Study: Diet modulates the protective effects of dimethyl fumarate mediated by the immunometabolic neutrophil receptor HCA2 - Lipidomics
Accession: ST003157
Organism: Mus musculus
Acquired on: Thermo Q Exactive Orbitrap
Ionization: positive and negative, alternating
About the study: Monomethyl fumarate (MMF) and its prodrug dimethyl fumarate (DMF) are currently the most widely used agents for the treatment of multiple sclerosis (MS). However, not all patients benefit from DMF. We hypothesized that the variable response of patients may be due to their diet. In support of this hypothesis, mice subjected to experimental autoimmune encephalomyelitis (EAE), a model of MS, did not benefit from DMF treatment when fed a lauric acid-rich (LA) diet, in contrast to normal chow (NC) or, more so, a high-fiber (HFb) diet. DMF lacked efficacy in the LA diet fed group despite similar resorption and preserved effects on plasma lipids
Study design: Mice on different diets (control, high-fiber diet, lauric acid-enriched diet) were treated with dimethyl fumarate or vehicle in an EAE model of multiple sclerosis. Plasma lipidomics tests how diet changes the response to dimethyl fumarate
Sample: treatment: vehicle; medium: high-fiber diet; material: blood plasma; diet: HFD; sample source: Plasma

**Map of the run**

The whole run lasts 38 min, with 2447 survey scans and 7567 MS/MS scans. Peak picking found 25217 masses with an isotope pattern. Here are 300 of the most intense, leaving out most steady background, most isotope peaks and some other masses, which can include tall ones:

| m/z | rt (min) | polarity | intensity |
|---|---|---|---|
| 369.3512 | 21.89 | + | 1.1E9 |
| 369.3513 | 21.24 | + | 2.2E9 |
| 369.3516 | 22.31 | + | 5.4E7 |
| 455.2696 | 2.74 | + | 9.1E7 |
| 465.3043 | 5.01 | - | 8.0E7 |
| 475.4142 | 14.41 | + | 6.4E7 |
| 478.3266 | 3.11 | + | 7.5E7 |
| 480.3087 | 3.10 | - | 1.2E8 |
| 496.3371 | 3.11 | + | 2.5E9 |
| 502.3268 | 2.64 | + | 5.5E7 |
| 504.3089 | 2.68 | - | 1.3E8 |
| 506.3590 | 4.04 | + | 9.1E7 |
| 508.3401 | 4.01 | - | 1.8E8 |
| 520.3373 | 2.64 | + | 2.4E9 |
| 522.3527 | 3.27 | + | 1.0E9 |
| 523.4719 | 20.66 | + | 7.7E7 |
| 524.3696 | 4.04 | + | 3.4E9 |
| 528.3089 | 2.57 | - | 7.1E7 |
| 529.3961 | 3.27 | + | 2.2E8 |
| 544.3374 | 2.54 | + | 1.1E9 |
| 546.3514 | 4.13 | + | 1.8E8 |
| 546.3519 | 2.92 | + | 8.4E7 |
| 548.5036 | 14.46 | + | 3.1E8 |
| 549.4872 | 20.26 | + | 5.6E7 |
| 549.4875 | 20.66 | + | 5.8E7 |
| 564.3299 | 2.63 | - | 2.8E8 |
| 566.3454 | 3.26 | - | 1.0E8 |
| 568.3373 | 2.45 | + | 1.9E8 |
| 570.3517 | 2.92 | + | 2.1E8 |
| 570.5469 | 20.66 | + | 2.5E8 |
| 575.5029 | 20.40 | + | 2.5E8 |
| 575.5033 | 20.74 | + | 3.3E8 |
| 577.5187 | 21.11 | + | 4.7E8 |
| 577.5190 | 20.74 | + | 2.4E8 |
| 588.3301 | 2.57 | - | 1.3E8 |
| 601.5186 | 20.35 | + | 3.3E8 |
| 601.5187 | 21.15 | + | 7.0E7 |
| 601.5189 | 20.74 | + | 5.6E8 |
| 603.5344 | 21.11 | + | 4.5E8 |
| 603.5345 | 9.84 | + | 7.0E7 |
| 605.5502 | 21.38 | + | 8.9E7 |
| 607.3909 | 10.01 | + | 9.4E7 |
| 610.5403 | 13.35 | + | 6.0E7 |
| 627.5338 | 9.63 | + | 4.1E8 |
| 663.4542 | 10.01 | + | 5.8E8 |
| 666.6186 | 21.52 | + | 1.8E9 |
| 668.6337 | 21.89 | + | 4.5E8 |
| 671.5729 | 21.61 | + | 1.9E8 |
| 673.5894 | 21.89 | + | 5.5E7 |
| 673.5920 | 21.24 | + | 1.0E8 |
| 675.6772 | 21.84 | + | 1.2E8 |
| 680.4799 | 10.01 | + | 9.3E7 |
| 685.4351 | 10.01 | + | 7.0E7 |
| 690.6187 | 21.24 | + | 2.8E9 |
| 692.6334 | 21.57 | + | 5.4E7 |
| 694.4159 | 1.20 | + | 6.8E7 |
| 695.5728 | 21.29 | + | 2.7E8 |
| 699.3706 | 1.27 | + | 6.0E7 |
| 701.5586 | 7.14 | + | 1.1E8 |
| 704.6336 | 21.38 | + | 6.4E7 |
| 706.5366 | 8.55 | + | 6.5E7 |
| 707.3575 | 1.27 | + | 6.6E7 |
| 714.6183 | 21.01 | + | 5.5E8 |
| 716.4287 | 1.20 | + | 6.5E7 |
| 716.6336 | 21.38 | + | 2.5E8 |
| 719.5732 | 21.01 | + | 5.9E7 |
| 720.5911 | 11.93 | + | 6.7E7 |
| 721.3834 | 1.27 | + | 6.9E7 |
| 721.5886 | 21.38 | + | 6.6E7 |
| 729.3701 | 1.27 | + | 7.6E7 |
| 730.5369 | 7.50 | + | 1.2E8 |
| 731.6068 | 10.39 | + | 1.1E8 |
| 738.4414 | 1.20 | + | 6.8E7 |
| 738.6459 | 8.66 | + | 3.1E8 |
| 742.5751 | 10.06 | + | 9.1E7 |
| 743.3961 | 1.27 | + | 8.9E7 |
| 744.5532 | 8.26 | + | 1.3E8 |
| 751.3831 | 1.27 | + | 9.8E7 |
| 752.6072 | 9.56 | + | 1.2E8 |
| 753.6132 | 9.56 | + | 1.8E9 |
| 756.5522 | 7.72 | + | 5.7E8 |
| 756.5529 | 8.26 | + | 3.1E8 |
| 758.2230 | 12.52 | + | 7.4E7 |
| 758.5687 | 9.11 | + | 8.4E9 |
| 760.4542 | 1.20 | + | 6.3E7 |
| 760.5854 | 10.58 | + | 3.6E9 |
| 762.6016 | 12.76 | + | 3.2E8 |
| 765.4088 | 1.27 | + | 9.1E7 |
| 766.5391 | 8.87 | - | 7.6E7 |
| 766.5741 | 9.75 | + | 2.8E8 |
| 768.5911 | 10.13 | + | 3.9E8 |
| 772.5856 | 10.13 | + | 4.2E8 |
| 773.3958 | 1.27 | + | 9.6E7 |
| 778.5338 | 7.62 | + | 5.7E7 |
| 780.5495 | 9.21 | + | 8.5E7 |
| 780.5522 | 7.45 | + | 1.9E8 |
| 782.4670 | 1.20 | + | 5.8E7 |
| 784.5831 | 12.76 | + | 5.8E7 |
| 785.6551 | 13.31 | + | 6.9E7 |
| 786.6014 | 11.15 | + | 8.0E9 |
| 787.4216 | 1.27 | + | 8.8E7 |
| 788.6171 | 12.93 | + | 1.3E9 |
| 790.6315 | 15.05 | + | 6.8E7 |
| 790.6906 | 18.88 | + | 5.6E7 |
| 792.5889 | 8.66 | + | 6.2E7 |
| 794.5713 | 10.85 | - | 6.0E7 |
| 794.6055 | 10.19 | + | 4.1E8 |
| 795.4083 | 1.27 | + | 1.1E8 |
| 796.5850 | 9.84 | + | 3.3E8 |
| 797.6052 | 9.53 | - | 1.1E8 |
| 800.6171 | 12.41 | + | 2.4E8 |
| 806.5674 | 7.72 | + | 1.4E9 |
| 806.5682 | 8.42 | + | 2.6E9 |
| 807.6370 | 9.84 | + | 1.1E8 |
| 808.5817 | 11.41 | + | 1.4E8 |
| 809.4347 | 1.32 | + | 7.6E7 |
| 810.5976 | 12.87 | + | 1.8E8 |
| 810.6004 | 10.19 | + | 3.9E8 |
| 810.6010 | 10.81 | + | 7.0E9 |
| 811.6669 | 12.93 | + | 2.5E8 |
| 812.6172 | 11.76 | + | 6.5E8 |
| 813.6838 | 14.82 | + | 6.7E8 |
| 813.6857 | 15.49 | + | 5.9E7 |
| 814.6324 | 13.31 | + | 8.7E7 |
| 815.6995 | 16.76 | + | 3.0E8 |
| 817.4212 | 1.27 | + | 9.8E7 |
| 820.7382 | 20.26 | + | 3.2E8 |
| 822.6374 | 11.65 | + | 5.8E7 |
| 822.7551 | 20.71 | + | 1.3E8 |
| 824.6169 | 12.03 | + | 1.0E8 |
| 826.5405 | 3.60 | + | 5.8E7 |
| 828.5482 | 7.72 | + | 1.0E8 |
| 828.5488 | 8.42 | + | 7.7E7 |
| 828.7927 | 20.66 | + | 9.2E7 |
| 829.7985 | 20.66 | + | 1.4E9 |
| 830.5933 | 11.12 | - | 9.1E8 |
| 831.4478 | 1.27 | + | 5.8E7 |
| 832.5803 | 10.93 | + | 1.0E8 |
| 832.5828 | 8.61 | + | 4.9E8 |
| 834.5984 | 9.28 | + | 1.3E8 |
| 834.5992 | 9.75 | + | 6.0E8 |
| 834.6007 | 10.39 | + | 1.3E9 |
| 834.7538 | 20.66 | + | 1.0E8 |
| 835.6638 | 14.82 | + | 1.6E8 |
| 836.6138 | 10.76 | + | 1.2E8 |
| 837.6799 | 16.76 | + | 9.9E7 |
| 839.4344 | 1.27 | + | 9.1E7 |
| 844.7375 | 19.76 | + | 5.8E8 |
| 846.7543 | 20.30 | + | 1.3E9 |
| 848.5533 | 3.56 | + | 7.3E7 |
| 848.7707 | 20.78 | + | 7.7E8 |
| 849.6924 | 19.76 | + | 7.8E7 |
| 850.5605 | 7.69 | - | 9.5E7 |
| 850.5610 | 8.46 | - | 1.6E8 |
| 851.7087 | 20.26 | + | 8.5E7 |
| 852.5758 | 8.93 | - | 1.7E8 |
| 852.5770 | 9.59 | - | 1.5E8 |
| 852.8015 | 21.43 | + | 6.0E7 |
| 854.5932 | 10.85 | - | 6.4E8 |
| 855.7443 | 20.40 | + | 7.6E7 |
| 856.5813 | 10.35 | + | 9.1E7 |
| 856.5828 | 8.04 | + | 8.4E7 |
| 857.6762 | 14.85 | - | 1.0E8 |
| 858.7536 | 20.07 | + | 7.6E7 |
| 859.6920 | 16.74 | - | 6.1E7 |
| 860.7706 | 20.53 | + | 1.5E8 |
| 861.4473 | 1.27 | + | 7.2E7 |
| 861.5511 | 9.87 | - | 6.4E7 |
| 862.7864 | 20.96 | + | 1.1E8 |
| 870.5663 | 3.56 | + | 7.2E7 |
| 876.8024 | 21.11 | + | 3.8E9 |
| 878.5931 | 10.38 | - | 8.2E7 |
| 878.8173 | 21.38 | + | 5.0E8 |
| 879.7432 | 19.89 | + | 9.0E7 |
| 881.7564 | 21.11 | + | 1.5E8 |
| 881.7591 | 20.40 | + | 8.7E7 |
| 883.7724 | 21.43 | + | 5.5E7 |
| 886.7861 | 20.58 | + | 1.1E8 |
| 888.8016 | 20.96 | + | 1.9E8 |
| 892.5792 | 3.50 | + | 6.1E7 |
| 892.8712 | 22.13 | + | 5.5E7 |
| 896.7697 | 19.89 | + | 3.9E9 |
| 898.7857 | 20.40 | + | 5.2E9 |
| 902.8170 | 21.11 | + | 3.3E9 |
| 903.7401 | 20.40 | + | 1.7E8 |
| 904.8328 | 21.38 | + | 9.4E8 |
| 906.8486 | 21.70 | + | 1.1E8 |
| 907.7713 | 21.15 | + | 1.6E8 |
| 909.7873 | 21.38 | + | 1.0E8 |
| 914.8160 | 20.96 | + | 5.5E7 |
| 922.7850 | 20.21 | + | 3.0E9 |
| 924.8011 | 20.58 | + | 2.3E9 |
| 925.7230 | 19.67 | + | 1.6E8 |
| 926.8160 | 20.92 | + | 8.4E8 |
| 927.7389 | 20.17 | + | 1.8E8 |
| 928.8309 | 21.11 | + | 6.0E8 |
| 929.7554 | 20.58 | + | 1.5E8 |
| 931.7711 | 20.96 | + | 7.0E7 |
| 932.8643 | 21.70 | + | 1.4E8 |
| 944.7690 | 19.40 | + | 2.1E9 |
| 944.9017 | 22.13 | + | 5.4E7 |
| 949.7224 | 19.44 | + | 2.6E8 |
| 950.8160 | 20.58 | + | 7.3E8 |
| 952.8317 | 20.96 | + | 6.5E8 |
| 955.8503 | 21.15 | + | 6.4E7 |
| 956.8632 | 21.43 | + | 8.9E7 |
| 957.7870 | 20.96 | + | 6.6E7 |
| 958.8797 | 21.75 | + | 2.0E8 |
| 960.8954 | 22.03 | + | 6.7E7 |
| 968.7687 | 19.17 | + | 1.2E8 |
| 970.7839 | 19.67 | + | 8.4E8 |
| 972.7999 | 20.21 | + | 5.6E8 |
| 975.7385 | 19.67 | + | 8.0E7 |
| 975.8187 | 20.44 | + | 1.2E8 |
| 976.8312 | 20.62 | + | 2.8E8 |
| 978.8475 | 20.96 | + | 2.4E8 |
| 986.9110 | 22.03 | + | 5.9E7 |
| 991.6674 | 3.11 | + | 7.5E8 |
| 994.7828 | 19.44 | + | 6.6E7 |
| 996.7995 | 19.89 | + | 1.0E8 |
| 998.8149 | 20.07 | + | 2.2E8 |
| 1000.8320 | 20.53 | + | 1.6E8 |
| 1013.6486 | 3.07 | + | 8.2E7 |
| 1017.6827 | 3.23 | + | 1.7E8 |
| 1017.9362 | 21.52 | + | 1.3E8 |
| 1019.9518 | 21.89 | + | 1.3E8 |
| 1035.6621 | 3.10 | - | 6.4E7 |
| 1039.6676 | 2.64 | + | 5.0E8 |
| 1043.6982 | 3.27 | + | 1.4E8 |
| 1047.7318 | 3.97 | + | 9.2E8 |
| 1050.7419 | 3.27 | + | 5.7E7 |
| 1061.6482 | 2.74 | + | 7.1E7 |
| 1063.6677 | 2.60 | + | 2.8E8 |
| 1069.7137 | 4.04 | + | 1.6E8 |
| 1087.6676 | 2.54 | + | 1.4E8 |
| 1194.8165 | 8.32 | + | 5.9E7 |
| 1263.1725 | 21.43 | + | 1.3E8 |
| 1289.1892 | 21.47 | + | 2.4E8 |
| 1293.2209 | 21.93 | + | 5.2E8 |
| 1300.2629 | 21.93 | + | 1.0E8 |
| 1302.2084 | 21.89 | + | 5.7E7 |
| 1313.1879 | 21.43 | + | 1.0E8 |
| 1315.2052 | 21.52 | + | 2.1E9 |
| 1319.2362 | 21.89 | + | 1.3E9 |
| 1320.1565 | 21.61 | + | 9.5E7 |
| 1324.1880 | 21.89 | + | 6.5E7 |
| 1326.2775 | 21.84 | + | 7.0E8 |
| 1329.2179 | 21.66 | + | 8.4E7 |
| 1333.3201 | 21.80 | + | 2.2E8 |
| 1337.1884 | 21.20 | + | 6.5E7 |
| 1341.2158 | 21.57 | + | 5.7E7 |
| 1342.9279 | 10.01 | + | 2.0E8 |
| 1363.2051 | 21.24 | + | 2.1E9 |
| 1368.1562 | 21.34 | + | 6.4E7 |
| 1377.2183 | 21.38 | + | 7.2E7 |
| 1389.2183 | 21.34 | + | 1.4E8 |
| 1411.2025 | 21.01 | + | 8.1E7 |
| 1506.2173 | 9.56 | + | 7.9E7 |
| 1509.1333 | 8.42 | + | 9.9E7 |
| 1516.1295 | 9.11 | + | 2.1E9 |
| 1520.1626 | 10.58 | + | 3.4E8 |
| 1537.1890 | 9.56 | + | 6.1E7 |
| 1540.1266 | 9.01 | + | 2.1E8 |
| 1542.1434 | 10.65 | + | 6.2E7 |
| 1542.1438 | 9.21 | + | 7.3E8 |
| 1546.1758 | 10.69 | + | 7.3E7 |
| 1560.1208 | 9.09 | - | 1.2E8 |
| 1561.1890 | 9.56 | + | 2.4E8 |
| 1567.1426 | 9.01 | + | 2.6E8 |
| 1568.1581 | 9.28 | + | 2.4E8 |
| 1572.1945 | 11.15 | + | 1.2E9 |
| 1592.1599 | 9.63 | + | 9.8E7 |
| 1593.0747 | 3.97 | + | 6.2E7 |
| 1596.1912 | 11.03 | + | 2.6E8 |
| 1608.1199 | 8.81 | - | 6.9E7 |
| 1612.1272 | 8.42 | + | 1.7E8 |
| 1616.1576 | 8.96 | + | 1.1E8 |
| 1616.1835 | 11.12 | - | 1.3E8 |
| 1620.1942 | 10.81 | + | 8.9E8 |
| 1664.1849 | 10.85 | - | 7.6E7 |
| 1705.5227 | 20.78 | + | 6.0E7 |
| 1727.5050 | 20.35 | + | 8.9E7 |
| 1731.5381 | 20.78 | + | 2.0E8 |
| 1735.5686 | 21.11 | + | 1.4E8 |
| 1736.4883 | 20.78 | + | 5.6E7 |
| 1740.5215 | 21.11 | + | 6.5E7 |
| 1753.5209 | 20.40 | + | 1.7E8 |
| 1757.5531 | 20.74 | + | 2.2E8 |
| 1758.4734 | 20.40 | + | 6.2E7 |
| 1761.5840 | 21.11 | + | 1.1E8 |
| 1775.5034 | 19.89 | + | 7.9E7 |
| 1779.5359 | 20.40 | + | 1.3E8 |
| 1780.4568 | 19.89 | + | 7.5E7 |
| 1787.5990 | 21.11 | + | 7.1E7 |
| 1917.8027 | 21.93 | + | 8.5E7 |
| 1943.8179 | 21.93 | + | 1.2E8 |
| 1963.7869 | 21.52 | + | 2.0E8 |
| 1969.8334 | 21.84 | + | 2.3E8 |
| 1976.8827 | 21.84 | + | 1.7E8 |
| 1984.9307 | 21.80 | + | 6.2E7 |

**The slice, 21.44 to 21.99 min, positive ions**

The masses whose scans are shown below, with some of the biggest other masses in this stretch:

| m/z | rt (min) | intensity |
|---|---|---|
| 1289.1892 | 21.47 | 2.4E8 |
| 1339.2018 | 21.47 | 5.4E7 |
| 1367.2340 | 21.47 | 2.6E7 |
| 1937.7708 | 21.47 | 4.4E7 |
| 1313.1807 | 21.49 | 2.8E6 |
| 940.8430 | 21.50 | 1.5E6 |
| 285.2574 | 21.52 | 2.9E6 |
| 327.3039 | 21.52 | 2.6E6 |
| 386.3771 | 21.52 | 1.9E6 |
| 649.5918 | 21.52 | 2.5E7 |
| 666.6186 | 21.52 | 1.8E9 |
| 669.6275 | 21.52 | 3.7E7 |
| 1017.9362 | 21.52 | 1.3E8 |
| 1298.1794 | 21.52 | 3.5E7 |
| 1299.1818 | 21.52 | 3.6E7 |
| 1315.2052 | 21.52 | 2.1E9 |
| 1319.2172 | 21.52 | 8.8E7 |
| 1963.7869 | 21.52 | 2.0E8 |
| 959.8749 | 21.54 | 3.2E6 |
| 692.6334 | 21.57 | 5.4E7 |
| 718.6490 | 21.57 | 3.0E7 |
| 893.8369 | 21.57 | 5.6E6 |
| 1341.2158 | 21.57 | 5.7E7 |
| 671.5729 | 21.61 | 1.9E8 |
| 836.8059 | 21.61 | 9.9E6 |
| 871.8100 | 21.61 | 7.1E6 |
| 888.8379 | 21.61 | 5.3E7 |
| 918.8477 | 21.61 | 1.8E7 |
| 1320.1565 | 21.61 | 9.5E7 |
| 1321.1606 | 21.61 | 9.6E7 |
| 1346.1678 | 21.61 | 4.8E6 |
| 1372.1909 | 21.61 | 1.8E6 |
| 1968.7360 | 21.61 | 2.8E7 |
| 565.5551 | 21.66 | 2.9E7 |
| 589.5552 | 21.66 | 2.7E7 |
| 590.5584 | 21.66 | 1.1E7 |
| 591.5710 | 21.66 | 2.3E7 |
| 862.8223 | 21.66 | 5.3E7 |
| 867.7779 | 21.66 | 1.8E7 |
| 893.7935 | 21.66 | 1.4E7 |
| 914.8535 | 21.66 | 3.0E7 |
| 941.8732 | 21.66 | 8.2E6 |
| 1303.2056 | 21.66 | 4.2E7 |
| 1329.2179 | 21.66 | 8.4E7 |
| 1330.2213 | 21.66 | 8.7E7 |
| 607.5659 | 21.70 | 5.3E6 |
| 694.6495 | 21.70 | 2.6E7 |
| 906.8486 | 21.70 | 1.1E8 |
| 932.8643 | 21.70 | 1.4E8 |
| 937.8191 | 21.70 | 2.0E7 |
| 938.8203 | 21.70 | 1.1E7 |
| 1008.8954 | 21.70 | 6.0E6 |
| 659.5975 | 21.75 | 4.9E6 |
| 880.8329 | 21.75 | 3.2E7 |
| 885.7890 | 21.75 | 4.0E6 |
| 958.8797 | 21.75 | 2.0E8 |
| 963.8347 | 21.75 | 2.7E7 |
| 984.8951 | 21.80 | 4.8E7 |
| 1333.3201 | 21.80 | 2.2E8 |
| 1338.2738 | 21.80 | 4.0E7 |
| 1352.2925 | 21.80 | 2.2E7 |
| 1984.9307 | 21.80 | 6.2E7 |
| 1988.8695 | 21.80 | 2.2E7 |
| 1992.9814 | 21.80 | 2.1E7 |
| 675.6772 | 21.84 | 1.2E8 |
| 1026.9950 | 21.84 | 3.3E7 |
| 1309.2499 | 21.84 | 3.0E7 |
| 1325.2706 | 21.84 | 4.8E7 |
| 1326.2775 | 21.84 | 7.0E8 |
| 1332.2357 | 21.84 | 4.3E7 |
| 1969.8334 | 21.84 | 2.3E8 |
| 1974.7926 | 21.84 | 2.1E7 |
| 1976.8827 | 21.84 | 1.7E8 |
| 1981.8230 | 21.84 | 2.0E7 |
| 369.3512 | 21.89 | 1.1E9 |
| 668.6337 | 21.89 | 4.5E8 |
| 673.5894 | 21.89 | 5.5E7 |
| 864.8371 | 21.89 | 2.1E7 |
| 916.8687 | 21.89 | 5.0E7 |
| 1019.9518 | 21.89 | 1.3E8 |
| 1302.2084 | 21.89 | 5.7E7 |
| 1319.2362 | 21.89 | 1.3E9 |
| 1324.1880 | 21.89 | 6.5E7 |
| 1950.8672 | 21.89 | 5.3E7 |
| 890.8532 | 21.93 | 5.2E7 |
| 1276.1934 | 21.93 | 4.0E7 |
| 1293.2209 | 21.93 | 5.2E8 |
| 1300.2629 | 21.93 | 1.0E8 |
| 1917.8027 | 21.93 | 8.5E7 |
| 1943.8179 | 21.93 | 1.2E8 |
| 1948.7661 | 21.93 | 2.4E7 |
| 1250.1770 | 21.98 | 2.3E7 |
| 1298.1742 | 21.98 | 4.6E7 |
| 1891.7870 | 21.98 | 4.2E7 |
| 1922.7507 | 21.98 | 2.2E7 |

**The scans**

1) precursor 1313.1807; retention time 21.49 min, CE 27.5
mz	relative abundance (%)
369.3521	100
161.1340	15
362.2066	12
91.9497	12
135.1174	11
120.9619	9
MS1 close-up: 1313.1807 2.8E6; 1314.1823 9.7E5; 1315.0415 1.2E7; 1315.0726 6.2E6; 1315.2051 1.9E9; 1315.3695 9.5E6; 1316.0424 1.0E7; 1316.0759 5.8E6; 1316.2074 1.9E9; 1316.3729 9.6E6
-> Small ions: 161.1340 C12H17+, 135.1174 C10H15+. No formula scored well. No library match.

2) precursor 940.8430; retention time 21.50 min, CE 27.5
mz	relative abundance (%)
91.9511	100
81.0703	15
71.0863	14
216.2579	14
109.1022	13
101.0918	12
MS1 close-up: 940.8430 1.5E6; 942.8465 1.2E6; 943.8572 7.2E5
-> Small ions: 109.1022 C8H13+, 81.0703 C6H9+, 71.0863 C5H11+. No formula scored well. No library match.

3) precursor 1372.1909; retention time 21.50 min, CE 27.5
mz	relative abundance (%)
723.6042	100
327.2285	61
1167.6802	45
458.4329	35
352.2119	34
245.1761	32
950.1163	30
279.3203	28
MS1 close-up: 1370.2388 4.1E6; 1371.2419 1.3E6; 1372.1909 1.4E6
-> Tentative composition C94H156NaO4+. This ion alone may not settle the call. Some main peaks are unassigned, so the spectrum may be mixed.

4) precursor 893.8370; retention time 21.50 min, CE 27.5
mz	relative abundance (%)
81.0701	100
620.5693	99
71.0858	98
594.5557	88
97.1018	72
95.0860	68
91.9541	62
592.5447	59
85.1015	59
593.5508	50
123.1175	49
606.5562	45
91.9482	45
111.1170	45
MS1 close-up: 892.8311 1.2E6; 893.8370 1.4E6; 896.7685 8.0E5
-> Small ions: 123.1175 C9H15+, 111.1170 C8H15+, 97.1018 C7H13+, 95.0860 C7H11+, 85.1015 C6H13+, 81.0701 C6H9+, 71.0858 C5H11+. No formula scored well. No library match.

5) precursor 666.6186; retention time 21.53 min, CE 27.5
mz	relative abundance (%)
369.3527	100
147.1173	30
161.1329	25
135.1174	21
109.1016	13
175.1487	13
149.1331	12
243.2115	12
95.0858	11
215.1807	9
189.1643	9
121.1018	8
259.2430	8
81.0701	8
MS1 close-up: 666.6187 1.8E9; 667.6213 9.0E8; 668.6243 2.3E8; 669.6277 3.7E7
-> cholesteryl ester; CE 18:2; C45H76O2; [M+NH4]+.
Fragment ions: 81.0701 C6H9+ | 95.0858 C7H11+ | 109.1016 C8H13+ | 121.1018 C9H13+ | 135.1174 C10H15+ | 147.1173 C11H15+ | 149.1331 C11H17+ | 161.1329 C12H17+ | 175.1487 C13H19+ | 189.1643 C14H21+ | 215.1807 C16H23+ | 243.2115 C18H27+ | 259.2430 C19H31+ | 369.3527 C27H45+

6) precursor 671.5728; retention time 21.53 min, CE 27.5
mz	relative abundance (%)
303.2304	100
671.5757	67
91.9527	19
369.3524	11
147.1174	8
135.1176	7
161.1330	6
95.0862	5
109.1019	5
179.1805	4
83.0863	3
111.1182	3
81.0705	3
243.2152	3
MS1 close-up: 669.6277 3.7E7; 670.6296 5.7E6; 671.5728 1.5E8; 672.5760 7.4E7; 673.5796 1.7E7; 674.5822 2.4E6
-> A weak lead: CE 18:2, C45H76O2, [M+Na]+.
Fragment ions: 95.0862 C7H11+ | 109.1019 C8H13+ | 135.1176 C10H15+ | 147.1174 C11H15+ | 161.1330 C12H17+ | 303.2304 C18H32NaO2+ | 671.5757 precursor

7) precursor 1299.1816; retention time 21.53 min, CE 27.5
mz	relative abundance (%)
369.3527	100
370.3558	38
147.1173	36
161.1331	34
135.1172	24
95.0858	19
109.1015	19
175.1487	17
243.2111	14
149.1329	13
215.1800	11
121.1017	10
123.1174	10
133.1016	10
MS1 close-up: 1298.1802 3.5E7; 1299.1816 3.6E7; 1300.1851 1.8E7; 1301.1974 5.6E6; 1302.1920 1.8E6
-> Small ions: 161.1331 C12H17+, 149.1329 C11H17+, 147.1173 C11H15+, 135.1172 C10H15+, 133.1016 C10H13+, 123.1174 C9H15+, 121.1017 C9H13+, 109.1015 C8H13+, 95.0858 C7H11+. No formula scored well. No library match.

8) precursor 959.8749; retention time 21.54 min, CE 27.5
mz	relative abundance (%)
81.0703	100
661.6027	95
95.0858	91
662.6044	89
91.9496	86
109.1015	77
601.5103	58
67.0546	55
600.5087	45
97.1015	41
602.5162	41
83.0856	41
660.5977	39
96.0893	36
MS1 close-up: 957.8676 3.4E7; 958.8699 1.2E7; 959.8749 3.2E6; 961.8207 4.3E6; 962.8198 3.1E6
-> Small ions: 109.1015 C8H13+, 97.1015 C7H13+, 95.0858 C7H11+, 83.0856 C6H11+, 81.0703 C6H9+, 67.0546 C5H7+. No formula scored well. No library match.

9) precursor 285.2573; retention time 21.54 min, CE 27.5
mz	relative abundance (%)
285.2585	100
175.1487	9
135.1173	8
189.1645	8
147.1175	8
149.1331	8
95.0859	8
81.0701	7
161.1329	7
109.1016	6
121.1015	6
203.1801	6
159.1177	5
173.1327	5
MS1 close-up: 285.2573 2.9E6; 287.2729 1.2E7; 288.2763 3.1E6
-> [M+H-2H2O]+ of C21H36O2; best candidate, uncertain: pregnanediol, CC(O)C1CCC2C3CCC4CC(O)CCC4(C)C3CCC12C.
Fragment ions: 81.0701 C6H9+ | 95.0859 C7H11+ (loss of C14H22) | 109.1016 C8H13+ (loss of C13H20) | 121.1015 C9H13+ (loss of C12H20) | 135.1173 C10H15+ (loss of C11H18) | 147.1175 C11H15+ (loss of C10H18) | 149.1331 C11H17+ (loss of C10H16) | 159.1177 C12H15+ (loss of C9H18) | 161.1329 C12H17+ (loss of C9H16) | 173.1327 C13H17+ (loss of C8H16) | 175.1487 C13H19+ (loss of C8H14) | 189.1645 C14H21+ (loss of C7H12) | 203.1801 C15H23+ (loss of C6H10) | 285.2585 precursor
Chance of each structure for C21H36O2 [M+H-2H2O]+: pregnanediol, CC(O)C1CCC2C3CCC4CC(O)CCC4(C)C3CCC12C 0.52 | other 0.48

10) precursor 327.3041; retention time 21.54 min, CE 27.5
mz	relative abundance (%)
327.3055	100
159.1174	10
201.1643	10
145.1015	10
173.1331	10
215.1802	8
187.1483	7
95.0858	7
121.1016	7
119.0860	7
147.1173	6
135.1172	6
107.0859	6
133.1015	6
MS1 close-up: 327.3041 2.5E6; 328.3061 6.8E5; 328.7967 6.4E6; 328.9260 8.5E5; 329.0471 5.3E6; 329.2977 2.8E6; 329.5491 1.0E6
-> Tentative composition C24H39+.
Fragment ions: 95.0858 C7H11+ | 107.0859 C8H11+ | 119.0860 C9H11+ | 121.1016 C9H13+ | 133.1015 C10H13+ (loss of C14H26) | 135.1172 C10H15+ (loss of C14H24) | 145.1015 C11H13+ (loss of C13H26) | 147.1173 C11H15+ (loss of C13H24) | 159.1174 C12H15+ (loss of C12H24) | 173.1331 C13H17+ (loss of C11H22) | 187.1483 C14H19+ (loss of C10H20) | 201.1643 C15H21+ (loss of C9H18) | 215.1802 C16H23+ (loss of C8H16) | 327.3055 precursor

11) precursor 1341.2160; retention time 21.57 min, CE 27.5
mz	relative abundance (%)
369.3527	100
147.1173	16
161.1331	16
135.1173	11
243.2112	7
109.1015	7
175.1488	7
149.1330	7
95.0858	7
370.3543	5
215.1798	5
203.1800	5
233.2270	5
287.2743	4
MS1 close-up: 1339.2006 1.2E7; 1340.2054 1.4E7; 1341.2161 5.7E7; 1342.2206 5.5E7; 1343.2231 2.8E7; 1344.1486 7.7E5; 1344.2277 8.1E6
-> Small ions: 161.1331 C12H17+, 149.1330 C11H17+, 147.1173 C11H15+, 135.1173 C10H15+, 109.1015 C8H13+, 95.0858 C7H11+. No formula scored well. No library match.

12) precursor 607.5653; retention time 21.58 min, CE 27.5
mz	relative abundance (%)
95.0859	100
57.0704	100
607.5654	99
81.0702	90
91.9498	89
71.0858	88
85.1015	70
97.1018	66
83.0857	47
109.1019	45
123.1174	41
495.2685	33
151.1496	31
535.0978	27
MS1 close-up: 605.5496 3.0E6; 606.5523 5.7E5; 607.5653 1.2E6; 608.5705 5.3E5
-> C39H75O4+; most likely C39H76O5 as [M+H-H2O]+. No structure assigned. Class: Glycerolipids.
Fragment ions: 57.0704 C4H9+ | 71.0858 C5H11+ | 81.0702 C6H9+ | 83.0857 C6H11+ | 85.1015 C6H13+ | 95.0859 C7H11+ | 97.1018 C7H13+ | 109.1019 C8H13+ | 123.1174 C9H15+ | 151.1496 C11H19+ | 607.5654 precursor

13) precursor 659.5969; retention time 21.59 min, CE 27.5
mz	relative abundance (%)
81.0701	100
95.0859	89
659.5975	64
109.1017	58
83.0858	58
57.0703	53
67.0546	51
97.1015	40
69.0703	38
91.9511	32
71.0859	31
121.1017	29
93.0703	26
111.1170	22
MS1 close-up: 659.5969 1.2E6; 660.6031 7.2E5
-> C43H79O4+; most likely C43H80O5 as [M+H-H2O]+. No structure assigned. Class: Glycerolipids.
Fragment ions: 57.0703 C4H9+ | 67.0546 C5H7+ | 69.0703 C5H9+ | 71.0859 C5H11+ | 81.0701 C6H9+ | 83.0858 C6H11+ | 93.0703 C7H9+ | 95.0859 C7H11+ | 97.1015 C7H13+ | 109.1017 C8H13+ | 111.1170 C8H15+ | 121.1017 C9H13+ | 659.5975 precursor

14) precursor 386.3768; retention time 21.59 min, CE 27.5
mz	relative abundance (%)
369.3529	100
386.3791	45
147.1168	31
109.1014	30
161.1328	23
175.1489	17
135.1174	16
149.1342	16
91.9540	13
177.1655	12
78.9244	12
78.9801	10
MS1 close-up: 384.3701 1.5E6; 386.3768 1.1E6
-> The ion is C27H48N+. Class: Steroids and steroid derivatives.
Fragment ions: 109.1014 C8H13+ | 135.1174 C10H15+ | 147.1168 C11H15+ | 161.1328 C12H17+ | 175.1489 C13H19+ | 177.1655 C13H21+ | 369.3529 C27H45+ (loss of NH3) | 386.3791 precursor

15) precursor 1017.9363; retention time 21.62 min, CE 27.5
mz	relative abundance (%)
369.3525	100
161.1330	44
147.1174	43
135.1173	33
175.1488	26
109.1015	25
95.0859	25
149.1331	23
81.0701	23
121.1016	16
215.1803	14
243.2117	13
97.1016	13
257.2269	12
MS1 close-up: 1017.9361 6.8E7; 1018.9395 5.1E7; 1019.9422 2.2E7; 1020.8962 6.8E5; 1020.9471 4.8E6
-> Small ions: 161.1330 C12H17+, 149.1331 C11H17+, 147.1174 C11H15+, 135.1173 C10H15+, 121.1016 C9H13+, 109.1015 C8H13+, 97.1016 C7H13+, 95.0859 C7H11+, 81.0701 C6H9+. No formula scored well. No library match.

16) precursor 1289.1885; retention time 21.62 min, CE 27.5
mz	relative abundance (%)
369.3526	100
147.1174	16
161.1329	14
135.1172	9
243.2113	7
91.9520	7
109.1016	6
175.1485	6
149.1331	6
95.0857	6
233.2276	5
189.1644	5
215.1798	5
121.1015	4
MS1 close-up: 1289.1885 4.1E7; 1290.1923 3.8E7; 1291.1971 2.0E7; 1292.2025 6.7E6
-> Small ions: 161.1329 C12H17+, 149.1331 C11H17+, 147.1174 C11H15+, 135.1172 C10H15+, 109.1016 C8H13+, 95.0857 C7H11+. No formula scored well. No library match.

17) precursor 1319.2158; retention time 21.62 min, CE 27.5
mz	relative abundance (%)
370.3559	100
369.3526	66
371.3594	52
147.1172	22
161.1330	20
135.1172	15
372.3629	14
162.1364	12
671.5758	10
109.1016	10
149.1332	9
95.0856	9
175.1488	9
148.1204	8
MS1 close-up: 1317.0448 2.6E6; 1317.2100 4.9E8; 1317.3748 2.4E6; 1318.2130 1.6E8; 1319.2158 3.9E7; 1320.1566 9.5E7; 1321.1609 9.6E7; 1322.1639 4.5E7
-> Small ions: 161.1330 C12H17+, 149.1332 C11H17+, 147.1172 C11H15+, 135.1172 C10H15+, 109.1016 C8H13+, 95.0856 C7H11+. No formula scored well. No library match.

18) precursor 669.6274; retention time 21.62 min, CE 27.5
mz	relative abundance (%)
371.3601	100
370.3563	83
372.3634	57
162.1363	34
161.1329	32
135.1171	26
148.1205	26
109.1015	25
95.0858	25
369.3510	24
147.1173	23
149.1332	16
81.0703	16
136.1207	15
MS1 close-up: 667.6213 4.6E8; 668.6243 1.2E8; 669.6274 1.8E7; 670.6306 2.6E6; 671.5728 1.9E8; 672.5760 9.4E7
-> Small ions: 161.1329 C12H17+, 149.1332 C11H17+, 147.1173 C11H15+, 135.1171 C10H15+, 109.1015 C8H13+, 95.0858 C7H11+, 81.0703 C6H9+. No formula scored well. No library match.

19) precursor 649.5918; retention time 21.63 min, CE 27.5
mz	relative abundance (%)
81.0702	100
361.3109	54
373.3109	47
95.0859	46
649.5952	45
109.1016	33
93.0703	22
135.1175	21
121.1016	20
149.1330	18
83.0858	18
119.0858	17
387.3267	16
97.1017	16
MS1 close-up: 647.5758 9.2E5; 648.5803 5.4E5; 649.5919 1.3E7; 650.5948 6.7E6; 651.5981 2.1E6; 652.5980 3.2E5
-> Elutes with scan 5, and together they fit one molecule, C45H76O2, as [M+NH4]+ there and [M+H]+ here. A weak lead: CE 18:2, C45H76O2, [M+H]+.
Fragment ions: 81.0702 C6H9+ | 83.0858 C6H11+ | 93.0703 C7H9+ | 95.0859 C7H11+ | 97.1017 C7H13+ | 109.1016 C8H13+ | 119.0858 C9H11+ | 121.1016 C9H13+ | 135.1175 C10H15+ | 149.1330 C11H17+ | 361.3109 C24H41O2+ | 373.3109 C25H41O2+ | 387.3267 C26H43O2+ | 649.5952 precursor

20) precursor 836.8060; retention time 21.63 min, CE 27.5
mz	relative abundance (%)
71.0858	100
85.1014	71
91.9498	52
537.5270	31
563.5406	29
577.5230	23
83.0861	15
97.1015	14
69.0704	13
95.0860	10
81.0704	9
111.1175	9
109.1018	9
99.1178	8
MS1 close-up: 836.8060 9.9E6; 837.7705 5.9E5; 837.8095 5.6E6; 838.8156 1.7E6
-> C53H106NO5+; most likely C53H102O5 as [M+NH4]+. No structure assigned. Class: Glycerolipids.
Fragment ions: 69.0704 C5H9+ | 71.0858 C5H11+ | 81.0704 C6H9+ | 83.0861 C6H11+ | 85.1014 C6H13+ | 95.0860 C7H11+ | 97.1015 C7H13+ | 99.1178 C7H15+ | 109.1018 C8H13+ | 111.1175 C8H15+ | 537.5270 C35H69O3+ | 563.5406 C37H71O3+

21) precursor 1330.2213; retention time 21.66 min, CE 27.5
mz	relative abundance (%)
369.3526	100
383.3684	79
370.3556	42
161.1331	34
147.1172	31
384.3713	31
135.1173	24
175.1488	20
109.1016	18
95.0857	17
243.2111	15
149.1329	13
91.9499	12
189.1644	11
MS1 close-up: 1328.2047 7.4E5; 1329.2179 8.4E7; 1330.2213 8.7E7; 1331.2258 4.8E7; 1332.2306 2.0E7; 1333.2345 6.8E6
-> Small ions: 161.1331 C12H17+, 149.1329 C11H17+, 147.1172 C11H15+, 135.1173 C10H15+, 109.1016 C8H13+, 95.0857 C7H11+. No formula scored well. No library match.

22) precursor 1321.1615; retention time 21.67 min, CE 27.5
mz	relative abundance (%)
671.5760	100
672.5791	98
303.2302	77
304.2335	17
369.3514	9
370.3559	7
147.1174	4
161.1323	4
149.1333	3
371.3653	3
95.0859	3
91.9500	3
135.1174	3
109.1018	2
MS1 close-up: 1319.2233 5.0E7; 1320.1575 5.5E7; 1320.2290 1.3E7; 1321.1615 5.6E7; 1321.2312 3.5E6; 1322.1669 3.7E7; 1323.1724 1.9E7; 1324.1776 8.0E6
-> Tentative composition C90H152NaO4+. The selected precursor is its M+1 isotope peak.

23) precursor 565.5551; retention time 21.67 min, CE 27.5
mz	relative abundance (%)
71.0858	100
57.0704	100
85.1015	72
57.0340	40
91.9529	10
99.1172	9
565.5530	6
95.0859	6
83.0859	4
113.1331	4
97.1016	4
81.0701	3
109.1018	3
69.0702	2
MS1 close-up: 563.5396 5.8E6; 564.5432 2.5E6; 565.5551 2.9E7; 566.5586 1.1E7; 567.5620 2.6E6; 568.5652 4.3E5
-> Tentative formulas, best first: C37H73O3+ 0.74. The first would be C37H72O3 as [M+H]+. Assuming C37H73O3+: peaks explained: 99.1172 C7H15+, 95.0859 C7H11+, 85.1015 C6H13+, 71.0858 C5H11+, 57.0704 C4H9+, 57.0340 C3H5O+. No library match.

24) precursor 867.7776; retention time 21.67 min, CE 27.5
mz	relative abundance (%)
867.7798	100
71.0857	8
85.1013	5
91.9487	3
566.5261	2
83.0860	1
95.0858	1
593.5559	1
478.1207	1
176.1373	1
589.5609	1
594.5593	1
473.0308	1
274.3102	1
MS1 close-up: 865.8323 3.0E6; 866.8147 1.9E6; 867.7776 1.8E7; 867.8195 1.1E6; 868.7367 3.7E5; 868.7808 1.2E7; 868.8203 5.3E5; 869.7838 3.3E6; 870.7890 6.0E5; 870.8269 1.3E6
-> Tentative composition C55H104NaO5+.
Fragment ions: 71.0857 C5H11+ | 83.0860 C6H11+ | 85.1013 C6H13+ | 95.0858 C7H11+ | 589.5609 C39H73O3+ | 593.5559 C38H73O4+ | 867.7798 precursor

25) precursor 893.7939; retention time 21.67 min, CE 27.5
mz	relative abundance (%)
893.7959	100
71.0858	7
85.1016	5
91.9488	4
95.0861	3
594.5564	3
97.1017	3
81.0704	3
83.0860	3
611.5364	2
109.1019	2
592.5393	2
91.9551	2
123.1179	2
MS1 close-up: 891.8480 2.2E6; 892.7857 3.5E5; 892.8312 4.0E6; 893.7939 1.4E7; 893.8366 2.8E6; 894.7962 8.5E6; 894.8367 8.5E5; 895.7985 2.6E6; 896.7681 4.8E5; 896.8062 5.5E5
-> Tentative composition C57H106NaO5+.
Fragment ions: 71.0858 C5H11+ | 81.0704 C6H9+ | 83.0860 C6H11+ | 85.1016 C6H13+ | 95.0861 C7H11+ | 97.1017 C7H13+ | 109.1019 C8H13+ | 123.1179 C9H15+ | 611.5364 C39H72NaO3+ | 893.7959 precursor

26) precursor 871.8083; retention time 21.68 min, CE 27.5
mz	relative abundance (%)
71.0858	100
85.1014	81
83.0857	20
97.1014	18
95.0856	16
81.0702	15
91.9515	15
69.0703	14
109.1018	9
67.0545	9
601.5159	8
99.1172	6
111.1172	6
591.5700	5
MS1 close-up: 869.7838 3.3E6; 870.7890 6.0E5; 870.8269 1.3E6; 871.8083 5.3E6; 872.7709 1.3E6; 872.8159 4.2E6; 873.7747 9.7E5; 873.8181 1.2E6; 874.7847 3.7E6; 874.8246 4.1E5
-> Comes out with scan 25, and the two masses fit one molecule, C57H106O5, as [M+Na]+ there and [M+H]+ here. From this scan alone: Tentative composition C55H108NaO5+.
Fragment ions: 67.0545 C5H7+ | 69.0703 C5H9+ | 71.0858 C5H11+ | 81.0702 C6H9+ | 83.0857 C6H11+ | 85.1014 C6H13+ | 95.0856 C7H11+ | 97.1014 C7H13+ | 99.1172 C7H15+ | 109.1018 C8H13+ | 111.1172 C8H15+ | 601.5159 C37H70NaO4+

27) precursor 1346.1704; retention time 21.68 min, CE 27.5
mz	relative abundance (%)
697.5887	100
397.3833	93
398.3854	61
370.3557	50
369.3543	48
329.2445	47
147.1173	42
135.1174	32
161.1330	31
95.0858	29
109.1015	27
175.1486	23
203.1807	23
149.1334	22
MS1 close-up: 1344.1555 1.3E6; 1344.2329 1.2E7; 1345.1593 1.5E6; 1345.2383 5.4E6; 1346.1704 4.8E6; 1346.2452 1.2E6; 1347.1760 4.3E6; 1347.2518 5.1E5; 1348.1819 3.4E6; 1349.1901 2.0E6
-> The ion is C94H153O4+. Class: Steroids and steroid derivatives. This ion alone may not settle the call.
Fragment ions: 95.0858 C7H11+ | 109.1015 C8H13+ | 135.1174 C10H15+ | 147.1173 C11H15+ | 149.1334 C11H17+ | 161.1330 C12H17+ | 175.1486 C13H19+ | 203.1807 C15H23+ | 369.3543 C27H45+ | 397.3833 C29H49+

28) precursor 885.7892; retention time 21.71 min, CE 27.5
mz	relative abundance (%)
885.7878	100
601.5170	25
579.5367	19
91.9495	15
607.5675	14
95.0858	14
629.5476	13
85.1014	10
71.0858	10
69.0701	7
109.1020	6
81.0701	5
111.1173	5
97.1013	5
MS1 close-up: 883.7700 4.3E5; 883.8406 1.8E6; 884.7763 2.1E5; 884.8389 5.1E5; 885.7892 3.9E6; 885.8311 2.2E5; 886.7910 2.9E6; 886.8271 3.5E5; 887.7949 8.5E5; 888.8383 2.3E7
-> C55H106NaO6+; most likely C55H106O6 as [M+Na]+. No structure assigned. Class: Glycerolipids.
Fragment ions: 69.0701 C5H9+ | 71.0858 C5H11+ | 81.0701 C6H9+ | 85.1014 C6H13+ | 95.0858 C7H11+ | 97.1013 C7H13+ | 109.1020 C8H13+ | 111.1173 C8H15+ | 601.5170 C37H70NaO4+ | 629.5476 C39H74NaO4+ | 885.7878 precursor

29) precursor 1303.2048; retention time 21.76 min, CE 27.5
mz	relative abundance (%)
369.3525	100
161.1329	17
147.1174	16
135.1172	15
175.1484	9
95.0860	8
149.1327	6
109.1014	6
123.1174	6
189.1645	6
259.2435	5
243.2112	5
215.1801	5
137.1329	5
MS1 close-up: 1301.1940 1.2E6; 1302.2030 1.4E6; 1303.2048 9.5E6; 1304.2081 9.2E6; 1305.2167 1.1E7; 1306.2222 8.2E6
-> Small ions: 161.1329 C12H17+, 149.1327 C11H17+, 147.1174 C11H15+, 135.1172 C10H15+, 123.1174 C9H15+, 109.1014 C8H13+, 95.0860 C7H11+. No formula scored well. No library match.

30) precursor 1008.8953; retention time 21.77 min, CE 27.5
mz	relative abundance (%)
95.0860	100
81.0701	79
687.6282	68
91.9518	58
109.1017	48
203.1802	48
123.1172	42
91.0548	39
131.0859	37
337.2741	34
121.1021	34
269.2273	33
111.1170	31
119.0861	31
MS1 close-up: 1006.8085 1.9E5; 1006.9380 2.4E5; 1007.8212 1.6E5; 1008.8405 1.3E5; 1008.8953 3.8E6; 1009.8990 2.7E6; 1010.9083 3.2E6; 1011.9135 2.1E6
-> C65H118NO6+; most likely C65H114O6 as [M+NH4]+. No structure assigned. Class: Glycerolipids.
Fragment ions: 81.0701 C6H9+ | 91.0548 C7H7+ | 95.0860 C7H11+ | 109.1017 C8H13+ | 111.1170 C8H15+ | 119.0861 C9H11+ | 121.1021 C9H13+ | 123.1172 C9H15+ | 131.0859 C10H11+ | 203.1802 C15H23+ | 269.2273 C20H29+ | 337.2741 C21H37O3+ | 687.6282 C45H83O4+

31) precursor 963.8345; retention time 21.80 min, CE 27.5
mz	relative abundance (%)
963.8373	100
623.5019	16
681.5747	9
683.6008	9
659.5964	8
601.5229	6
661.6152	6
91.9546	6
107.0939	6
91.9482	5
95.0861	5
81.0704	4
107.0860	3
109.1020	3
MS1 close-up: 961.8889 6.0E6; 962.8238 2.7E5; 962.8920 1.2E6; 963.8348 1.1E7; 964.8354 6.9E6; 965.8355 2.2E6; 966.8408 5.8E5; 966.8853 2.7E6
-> C61H112NaO6+; most likely C61H112O6 as [M+Na]+. No structure assigned. Class: Glycerolipids.
Fragment ions: 81.0704 C6H9+ | 95.0861 C7H11+ | 107.0860 C8H11+ | 109.1020 C8H13+ | 623.5019 C39H68NaO4+ | 963.8373 precursor

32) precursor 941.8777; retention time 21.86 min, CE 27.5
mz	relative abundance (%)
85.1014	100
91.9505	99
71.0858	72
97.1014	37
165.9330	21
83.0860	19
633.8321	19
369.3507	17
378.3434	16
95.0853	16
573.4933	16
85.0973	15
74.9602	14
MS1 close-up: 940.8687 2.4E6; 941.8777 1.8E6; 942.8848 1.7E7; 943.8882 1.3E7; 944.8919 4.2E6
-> Small ions: 97.1014 C7H13+, 95.0853 C7H11+, 85.1014 C6H13+, 83.0860 C6H11+, 71.0858 C5H11+. No formula scored well. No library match.

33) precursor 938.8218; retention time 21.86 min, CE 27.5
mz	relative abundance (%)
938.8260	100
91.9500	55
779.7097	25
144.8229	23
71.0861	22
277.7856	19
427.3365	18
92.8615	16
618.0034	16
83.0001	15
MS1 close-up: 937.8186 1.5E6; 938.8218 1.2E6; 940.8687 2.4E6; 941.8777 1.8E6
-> Tentative composition C59H110NaO6+. The selected precursor is its M+1 isotope peak.

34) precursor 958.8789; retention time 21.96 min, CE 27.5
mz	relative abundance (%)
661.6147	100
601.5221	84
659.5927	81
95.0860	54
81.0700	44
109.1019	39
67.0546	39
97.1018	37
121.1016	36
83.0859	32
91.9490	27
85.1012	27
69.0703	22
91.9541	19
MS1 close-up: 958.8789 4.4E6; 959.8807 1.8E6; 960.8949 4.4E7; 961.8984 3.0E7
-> Appears at about the same time as scan 31, and together they fit one molecule, C61H112O6, as [M+Na]+ there and [M+NH4]+ here. triacylglycerol; TG 58:3; C61H112O6; [M+NH4]+. Only the total of carbons and double bonds is known.
Fragment ions: 67.0546 C5H7+ | 69.0703 C5H9+ | 81.0700 C6H9+ | 83.0859 C6H11+ | 85.1012 C6H13+ | 95.0860 C7H11+ | 97.1018 C7H13+ | 109.1019 C8H13+ | 121.1016 C9H13+ | 601.5221 C39H69O4+ | 661.6147 C43H81O4+

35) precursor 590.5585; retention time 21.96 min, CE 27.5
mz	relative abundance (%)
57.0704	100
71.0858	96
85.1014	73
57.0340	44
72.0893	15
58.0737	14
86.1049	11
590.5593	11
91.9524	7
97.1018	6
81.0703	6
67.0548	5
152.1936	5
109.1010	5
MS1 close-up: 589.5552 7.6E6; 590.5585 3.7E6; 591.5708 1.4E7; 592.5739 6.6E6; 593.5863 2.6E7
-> Tentative composition C39H73O3+. The selected precursor is its M+1 isotope peak.

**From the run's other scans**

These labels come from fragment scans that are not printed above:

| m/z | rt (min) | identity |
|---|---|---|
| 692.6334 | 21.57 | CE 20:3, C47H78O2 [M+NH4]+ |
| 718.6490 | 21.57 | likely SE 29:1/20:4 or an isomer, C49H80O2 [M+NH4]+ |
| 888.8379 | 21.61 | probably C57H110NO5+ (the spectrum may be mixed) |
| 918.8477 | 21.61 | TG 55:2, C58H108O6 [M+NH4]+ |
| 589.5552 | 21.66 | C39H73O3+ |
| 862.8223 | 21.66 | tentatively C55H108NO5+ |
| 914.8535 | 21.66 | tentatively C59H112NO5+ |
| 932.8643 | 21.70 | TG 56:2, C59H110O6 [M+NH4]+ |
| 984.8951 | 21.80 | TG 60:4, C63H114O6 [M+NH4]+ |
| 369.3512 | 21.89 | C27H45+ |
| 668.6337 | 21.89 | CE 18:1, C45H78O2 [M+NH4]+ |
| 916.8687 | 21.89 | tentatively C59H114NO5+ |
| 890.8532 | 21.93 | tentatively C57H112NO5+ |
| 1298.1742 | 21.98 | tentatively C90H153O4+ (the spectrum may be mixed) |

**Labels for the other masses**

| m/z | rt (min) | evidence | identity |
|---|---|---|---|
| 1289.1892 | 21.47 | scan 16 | no label |
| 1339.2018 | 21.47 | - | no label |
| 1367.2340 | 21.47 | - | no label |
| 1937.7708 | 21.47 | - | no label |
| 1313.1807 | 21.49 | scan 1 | no label |
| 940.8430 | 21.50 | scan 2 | no label |
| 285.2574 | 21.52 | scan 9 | tentatively pregnanediol, C21H36O2 [M+H-2H2O]+ |
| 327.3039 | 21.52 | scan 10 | tentatively C24H39+ |
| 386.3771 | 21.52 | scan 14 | C27H48N+ |
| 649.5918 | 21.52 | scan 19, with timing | probably [M+H]+ of the molecule that gives 666.6186 (CE 18:2) |
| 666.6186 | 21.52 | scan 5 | CE 18:2, C45H76O2 [M+NH4]+ |
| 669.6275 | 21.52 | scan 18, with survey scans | probably an isotope peak of 666.6186 |
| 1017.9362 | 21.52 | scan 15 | no label |
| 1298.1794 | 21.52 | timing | probably [2M+H]+ of the molecule that gives 666.6186 (CE 18:2) |
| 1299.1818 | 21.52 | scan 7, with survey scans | probably an isotope peak of 1298.1794 |
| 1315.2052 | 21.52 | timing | probably [2M+NH4]+ of the molecule that gives 666.6186 (CE 18:2) |
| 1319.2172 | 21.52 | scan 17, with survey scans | probably an isotope peak of 1315.2052 |
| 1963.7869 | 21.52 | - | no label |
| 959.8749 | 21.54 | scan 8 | no label |
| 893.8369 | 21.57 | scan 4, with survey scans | probably an isotope peak of 892.8318 |
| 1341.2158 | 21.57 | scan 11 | no label |
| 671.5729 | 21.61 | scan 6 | tentatively CE 18:2, C45H76O2 [M+Na]+ |
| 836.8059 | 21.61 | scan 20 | probably C53H102O5 [M+NH4]+ |
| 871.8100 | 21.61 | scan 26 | tentatively C55H108NaO5+ |
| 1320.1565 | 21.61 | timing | probably [2M+Na]+ of the molecule that gives 671.5729 (tentatively CE 18:2) |
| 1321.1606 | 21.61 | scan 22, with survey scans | probably an isotope peak of 1320.1565 |
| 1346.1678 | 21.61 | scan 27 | probably C94H153O4+ |
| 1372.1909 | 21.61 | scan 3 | tentatively C94H156NaO4+ (the spectrum may be mixed) |
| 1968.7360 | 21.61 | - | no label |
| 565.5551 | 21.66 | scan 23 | no label |
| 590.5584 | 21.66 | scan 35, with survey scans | probably an isotope peak of 589.5552 |
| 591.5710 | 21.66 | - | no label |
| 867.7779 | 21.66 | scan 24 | tentatively C55H104NaO5+ |
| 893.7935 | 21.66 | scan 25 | tentatively C57H106NaO5+ |
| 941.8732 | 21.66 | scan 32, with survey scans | probably an isotope peak of 940.8691 |
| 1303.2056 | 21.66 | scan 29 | no label |
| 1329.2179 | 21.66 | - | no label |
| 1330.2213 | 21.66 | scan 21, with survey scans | probably an isotope peak of 1329.2179 |
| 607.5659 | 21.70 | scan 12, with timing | C39H75O4+, probably an in-source fragment of the molecule that gives 885.7890 (C55H106O6) |
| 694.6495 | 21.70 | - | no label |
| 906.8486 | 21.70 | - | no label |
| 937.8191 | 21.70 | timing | probably [M+Na]+ of the molecule that gives 932.8643 (TG 56:2) |
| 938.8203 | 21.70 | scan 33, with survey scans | probably an isotope peak of 937.8191 |
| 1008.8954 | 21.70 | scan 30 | probably C65H114O6 [M+NH4]+ |
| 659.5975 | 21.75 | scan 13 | probably C43H80O5 [M+H-H2O]+ |
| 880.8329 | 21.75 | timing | probably [M+NH4]+ of the molecule that gives 885.7890 (C55H106O6) |
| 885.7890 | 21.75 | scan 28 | probably C55H106O6 [M+Na]+ |
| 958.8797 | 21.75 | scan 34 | TG 58:3, C61H112O6 [M+NH4]+ |
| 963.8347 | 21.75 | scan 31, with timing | probably [M+Na]+ of the molecule that gives 958.8797 (TG 58:3) |
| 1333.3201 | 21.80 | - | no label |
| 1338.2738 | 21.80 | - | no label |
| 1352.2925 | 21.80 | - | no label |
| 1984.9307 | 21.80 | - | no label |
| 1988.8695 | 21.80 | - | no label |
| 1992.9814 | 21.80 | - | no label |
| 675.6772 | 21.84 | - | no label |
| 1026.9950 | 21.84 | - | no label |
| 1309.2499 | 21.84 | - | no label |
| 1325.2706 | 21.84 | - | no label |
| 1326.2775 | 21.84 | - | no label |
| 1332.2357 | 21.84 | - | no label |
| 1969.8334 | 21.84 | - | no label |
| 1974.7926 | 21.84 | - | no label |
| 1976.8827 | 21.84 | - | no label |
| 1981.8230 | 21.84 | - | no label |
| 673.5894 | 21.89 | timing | probably [M+Na]+ of the molecule that gives 668.6337 (CE 18:1) |
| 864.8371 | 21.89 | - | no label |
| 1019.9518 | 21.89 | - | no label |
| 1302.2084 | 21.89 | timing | probably [2M+H]+ of the molecule that gives 668.6337 (CE 18:1) |
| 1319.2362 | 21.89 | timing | probably [2M+NH4]+ of the molecule that gives 668.6337 (CE 18:1) |
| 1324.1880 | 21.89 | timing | probably [2M+Na]+ of the molecule that gives 668.6337 (CE 18:1) |
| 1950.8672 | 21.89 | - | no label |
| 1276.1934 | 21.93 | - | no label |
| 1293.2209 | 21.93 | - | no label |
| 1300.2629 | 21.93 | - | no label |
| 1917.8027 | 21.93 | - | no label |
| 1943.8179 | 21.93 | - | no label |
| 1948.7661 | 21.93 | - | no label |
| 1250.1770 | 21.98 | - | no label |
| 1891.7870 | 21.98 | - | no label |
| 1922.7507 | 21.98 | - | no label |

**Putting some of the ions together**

- At 21.52 min, 4 masses probably come from one molecule, CE 18:2 (C45H76O2): 666.6186 [M+NH4]+, 649.5918 [M+H]+, 1298.1794 [2M+H]+ and 1315.2052 [2M+NH4]+.
- At 21.61 min, 2 masses probably come from one molecule, tentatively CE 18:2 (C45H76O2): 671.5729 [M+Na]+ and 1320.1565 [2M+Na]+.
- At 21.70 min, 2 masses probably come from one molecule, TG 56:2 (C59H110O6): 932.8643 [M+NH4]+ and 937.8191 [M+Na]+.
- At 21.75 min, 2 masses probably come from one molecule, TG 58:3 (C61H112O6): 958.8797 [M+NH4]+ and 963.8347 [M+Na]+.
- At 21.75 min, 3 masses probably come from one molecule, C55H106O6: 885.7890 [M+Na]+, 880.8329 [M+NH4]+ and 607.5659 fragment.
- At 21.89 min, 5 masses probably come from one molecule, CE 18:1 (C45H78O2): 668.6337 [M+NH4]+, 673.5894 [M+Na]+, 1302.2084 [2M+H]+, 1324.1880 [2M+Na]+ and 1319.2362 [2M+NH4]+.